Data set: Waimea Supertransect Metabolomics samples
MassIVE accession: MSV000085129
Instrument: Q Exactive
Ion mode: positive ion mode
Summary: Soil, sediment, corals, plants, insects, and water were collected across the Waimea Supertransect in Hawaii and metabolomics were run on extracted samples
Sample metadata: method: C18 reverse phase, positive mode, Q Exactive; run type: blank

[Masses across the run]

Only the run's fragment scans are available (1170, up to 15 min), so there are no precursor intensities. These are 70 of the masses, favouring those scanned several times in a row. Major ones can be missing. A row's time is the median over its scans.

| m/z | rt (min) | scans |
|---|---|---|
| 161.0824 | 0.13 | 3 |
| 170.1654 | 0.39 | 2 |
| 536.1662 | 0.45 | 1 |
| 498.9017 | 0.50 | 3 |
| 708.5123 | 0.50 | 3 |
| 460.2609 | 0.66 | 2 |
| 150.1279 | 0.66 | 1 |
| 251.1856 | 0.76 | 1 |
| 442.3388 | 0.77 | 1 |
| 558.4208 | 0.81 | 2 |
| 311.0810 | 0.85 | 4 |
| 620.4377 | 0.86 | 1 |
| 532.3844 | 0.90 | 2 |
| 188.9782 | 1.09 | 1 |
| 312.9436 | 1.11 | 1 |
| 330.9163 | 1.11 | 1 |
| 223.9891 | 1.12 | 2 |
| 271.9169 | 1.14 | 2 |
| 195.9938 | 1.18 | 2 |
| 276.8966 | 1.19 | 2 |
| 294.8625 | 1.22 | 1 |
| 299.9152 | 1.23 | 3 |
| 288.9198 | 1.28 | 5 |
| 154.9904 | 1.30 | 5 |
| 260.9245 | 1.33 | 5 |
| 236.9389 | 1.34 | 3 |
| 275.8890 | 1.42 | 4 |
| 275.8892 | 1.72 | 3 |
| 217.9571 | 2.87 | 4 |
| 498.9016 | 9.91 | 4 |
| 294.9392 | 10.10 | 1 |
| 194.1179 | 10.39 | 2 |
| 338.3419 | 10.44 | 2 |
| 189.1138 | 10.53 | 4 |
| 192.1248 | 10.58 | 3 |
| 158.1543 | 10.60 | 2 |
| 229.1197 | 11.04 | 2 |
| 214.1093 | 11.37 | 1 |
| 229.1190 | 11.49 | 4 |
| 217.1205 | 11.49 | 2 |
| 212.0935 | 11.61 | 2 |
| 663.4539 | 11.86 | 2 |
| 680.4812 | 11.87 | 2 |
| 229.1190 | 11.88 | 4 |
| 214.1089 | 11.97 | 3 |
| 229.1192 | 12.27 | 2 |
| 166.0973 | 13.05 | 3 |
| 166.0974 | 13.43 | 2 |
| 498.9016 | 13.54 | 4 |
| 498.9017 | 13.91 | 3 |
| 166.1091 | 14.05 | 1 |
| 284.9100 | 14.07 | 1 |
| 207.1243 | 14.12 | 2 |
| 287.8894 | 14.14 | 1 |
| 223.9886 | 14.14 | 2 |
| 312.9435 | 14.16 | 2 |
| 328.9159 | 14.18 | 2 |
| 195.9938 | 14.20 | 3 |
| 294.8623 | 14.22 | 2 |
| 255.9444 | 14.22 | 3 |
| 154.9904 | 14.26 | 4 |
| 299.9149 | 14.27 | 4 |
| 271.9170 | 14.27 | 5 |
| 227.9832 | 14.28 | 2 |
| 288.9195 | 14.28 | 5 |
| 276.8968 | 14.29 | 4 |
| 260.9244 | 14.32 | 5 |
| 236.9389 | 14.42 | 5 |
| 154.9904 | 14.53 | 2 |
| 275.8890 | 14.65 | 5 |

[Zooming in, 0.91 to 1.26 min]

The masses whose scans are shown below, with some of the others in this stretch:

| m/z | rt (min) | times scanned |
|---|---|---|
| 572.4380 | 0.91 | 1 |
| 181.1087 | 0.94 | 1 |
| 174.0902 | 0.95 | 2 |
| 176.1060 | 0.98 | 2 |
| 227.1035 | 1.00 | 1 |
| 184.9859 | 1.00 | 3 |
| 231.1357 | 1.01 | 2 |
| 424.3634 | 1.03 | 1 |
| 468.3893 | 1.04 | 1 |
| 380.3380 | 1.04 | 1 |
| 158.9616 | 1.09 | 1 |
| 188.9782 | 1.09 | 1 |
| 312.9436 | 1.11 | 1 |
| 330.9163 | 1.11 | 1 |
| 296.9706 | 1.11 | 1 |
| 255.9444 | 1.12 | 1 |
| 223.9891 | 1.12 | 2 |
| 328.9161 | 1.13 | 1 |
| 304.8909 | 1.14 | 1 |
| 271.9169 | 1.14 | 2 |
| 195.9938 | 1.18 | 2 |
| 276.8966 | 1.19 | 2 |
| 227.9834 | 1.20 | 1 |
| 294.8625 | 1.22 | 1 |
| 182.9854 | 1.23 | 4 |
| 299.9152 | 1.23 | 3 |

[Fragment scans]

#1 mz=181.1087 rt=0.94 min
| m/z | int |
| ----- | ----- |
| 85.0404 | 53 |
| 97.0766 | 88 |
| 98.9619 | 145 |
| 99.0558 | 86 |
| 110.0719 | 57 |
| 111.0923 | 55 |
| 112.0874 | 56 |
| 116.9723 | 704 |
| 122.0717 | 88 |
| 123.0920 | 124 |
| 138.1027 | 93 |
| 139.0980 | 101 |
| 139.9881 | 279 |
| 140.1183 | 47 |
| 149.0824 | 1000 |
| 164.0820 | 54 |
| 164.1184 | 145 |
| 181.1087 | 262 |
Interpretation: Likely formula C8H12N4O ([M+H]+, ion C8H13N4O+).

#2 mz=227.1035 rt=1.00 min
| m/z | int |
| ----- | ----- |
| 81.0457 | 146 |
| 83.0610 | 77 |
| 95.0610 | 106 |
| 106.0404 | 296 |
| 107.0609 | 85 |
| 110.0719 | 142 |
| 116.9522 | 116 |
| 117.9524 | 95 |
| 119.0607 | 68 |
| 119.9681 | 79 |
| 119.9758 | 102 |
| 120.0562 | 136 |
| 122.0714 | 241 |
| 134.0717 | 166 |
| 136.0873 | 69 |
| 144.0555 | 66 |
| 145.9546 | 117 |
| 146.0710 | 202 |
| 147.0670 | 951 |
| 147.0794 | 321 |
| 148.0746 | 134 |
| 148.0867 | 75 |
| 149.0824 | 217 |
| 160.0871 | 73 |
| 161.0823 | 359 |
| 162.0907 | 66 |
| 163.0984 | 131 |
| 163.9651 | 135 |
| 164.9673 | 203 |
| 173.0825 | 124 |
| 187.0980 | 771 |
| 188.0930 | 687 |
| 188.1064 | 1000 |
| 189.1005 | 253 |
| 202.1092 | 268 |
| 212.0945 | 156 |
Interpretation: Ion formula probably C10H15N2O4+. May be an in-source fragment.

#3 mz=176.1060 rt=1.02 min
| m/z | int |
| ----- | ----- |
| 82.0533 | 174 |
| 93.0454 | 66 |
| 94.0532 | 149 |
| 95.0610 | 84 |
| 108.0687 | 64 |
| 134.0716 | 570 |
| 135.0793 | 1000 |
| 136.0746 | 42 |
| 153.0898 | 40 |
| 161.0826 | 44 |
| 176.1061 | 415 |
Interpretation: Small ions: 134.0716 C7H8N3+.

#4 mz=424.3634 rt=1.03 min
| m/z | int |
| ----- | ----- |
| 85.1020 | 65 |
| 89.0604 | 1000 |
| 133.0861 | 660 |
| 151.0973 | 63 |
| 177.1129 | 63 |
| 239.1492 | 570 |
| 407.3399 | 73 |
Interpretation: [M+NH4]+ of C22H46O6; probably Laureth-5, CCCCCCCCCCCCOCCOCCOCCOCCOCCO or a near isomer. (p = 0.80). Class: Organooxygen compounds.
Assigned peaks:
85.1020 C6H13+
151.0973 C6H15O4+
239.1492 C10H23O6+
407.3399 C22H47O6+

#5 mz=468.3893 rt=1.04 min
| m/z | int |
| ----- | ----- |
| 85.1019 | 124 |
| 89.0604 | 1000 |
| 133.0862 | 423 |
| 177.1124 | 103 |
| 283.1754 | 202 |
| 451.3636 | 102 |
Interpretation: Likely formula C24H50O7 ([M+NH4]+, ion C24H54NO7+). (p = 0.84). Class: Organooxygen compounds.
Assigned peaks:
85.1019 C6H13+
283.1754 C12H27O7+
451.3636 C24H51O7+
Possible structures for C24H50O7 [M+NH4]+ (probability):
Hexaethylene glycol monododecyl ether, CCCCCCCCCCCCOCCOCCOCCOCCOCCOCCO (0.38)
CCCCCCCCCCC(C)OCCOCCOCCOCCOCCOCCO (in silico) (0.05)
none of these (0.57)

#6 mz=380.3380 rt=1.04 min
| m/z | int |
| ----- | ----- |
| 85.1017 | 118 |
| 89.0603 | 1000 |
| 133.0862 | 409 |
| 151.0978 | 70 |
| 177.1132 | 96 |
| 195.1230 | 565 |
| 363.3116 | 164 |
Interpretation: [M+NH4]+ of C20H42O5; probably 3,6,9,12-Tetraoxatetracosan-1-ol, CCCCCCCCCCCCOCCOCCOCCOCCO or a near isomer. (p = 0.82). Class: Organooxygen compounds.
Assigned peaks:
85.1017 C6H13+
151.0978 C6H15O4+
195.1230 C8H19O5+
363.3116 C20H43O5+
Possible structures for C20H42O5 [M+NH4]+ (probability):
3,6,9,12-Tetraoxatetracosan-1-ol, CCCCCCCCCCCCOCCOCCOCCOCCO (0.34)
2-[2-[2-(2-dodecan-2-yloxyethoxy)ethoxy]ethoxy]ethanol, CCCCCCCCCCC(C)OCCOCCOCCOCCO (0.09)
2-[2-[2-(2-dodecan-3-yloxyethoxy)ethoxy]ethoxy]ethanol, CCCCCCCCCC(CC)OCCOCCOCCOCCO (0.06)
none of these (0.51)

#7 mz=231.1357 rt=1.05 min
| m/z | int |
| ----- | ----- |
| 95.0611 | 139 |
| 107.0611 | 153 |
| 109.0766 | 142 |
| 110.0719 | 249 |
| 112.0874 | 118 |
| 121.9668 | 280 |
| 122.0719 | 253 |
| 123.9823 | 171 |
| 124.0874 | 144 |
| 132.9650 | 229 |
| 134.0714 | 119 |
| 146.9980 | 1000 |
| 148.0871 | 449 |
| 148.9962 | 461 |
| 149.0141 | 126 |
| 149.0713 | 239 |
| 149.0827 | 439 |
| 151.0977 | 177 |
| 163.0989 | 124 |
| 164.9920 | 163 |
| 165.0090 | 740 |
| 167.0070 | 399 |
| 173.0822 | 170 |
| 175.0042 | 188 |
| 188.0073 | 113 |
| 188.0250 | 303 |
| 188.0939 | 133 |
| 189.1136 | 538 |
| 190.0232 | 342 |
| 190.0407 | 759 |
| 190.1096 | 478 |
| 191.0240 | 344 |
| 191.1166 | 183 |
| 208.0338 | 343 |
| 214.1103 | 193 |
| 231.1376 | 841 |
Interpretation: The ion is C11H15N6+. Another ion of the same compound would help confirm this.

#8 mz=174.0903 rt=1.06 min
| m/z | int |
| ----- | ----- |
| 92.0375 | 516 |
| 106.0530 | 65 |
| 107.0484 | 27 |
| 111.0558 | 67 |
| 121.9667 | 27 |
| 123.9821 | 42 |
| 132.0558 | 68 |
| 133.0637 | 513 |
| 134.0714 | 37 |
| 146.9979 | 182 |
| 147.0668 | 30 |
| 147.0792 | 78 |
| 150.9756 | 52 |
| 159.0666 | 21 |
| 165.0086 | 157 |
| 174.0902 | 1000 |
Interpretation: Precursor loses HCN to 147.0792. Small ions: 134.0714 C7H8N3+, 132.0558 C7H6N3+.

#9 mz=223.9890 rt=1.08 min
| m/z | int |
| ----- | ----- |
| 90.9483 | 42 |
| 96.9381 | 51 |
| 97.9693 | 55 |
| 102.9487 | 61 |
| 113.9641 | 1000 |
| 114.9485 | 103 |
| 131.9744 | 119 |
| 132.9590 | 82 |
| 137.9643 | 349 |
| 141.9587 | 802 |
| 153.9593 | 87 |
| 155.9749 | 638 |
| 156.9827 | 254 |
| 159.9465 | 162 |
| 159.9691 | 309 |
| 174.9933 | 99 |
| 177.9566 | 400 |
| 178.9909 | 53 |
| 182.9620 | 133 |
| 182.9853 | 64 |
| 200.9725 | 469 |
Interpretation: Reads as inorganic or metal-containing ion. (p = 0.80)

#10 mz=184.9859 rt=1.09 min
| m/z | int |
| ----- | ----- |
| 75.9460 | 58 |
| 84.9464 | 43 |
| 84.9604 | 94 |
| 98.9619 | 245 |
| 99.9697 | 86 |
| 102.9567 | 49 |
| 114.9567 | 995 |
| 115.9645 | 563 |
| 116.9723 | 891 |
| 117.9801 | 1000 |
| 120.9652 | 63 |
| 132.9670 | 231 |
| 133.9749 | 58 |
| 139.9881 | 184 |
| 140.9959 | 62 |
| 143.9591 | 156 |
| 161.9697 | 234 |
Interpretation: Reads as inorganic or metal-containing ion. (p = 0.80)

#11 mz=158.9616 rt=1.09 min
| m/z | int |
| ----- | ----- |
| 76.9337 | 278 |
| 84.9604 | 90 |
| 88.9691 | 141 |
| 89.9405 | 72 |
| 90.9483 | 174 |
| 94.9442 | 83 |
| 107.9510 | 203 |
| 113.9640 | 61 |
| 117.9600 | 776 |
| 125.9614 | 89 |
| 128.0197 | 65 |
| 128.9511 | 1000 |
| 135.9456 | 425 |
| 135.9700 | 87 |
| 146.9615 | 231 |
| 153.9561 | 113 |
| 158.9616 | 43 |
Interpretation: Reads as salt cluster ion. (p = 0.80)

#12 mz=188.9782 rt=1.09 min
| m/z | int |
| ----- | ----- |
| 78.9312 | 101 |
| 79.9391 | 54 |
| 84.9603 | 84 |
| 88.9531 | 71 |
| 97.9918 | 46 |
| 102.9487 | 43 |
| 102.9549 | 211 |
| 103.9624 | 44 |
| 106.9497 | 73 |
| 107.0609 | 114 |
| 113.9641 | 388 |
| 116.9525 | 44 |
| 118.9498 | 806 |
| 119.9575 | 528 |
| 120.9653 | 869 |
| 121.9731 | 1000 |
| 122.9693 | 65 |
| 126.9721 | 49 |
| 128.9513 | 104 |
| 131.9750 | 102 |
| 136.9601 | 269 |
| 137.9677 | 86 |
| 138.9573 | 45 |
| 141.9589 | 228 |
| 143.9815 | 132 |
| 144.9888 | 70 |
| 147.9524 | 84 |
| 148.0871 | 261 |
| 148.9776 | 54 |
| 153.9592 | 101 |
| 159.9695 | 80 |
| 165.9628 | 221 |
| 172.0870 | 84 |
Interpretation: Reads as inorganic or metal-containing ion. (p = 0.80)

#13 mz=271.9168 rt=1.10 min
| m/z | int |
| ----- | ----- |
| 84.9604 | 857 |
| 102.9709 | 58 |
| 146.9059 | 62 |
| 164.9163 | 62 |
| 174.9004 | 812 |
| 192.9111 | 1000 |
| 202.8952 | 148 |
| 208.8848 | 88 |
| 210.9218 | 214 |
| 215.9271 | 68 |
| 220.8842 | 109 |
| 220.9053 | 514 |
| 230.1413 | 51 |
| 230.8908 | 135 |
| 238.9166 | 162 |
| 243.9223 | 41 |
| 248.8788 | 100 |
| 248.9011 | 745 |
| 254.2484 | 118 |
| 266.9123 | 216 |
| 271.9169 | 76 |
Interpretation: Reads as inorganic or metal-containing ion. (p = 0.80)

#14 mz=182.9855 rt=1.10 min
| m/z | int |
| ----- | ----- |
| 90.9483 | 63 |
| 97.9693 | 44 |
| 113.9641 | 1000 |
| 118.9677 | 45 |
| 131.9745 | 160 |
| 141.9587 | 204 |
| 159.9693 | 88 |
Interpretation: Reads as inorganic or metal-containing ion. (p = 0.80)

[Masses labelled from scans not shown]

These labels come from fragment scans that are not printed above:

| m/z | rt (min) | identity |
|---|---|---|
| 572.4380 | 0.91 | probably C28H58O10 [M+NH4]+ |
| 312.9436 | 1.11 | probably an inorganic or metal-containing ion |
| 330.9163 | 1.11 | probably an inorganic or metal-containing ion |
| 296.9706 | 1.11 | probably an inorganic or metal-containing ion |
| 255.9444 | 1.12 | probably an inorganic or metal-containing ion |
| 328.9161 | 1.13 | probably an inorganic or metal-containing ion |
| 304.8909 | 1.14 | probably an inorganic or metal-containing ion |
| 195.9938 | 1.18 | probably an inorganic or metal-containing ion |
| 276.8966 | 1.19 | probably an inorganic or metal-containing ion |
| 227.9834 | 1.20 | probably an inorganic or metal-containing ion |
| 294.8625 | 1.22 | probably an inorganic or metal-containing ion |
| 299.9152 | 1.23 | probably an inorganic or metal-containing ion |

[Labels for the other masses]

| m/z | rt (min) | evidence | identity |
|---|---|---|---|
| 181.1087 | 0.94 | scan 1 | probably C8H12N4O [M+H]+ |
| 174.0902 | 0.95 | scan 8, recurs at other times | not assigned (perhaps background, or a peak's tail) |
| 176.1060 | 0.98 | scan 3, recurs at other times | not assigned (perhaps background, or a peak's tail) |
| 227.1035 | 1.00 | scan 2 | tentatively C10H15N2O4+ |
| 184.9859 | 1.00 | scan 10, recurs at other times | probably an inorganic or metal-containing ion (perhaps background, or a peak's tail) |
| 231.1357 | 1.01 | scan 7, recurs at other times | probably C11H15N6+ (perhaps background, or a peak's tail) |
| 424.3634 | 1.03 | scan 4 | likely Laureth-5 or an isomer, C22H46O6 [M+NH4]+, usually a lab contaminant |
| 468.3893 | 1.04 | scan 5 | probably C24H50O7 [M+NH4]+ |
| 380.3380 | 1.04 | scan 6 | likely 3,6,9,12-Tetraoxatetracosan-1-ol or an isomer, C20H42O5 [M+NH4]+, usually a lab contaminant |
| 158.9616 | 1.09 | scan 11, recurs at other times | probably a salt cluster ion (perhaps background, or a peak's tail) |
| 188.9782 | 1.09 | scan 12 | probably an inorganic or metal-containing ion |
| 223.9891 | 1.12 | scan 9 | probably an inorganic or metal-containing ion |
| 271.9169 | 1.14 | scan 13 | probably an inorganic or metal-containing ion |
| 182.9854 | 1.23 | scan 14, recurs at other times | probably an inorganic or metal-containing ion (perhaps background, or a peak's tail) |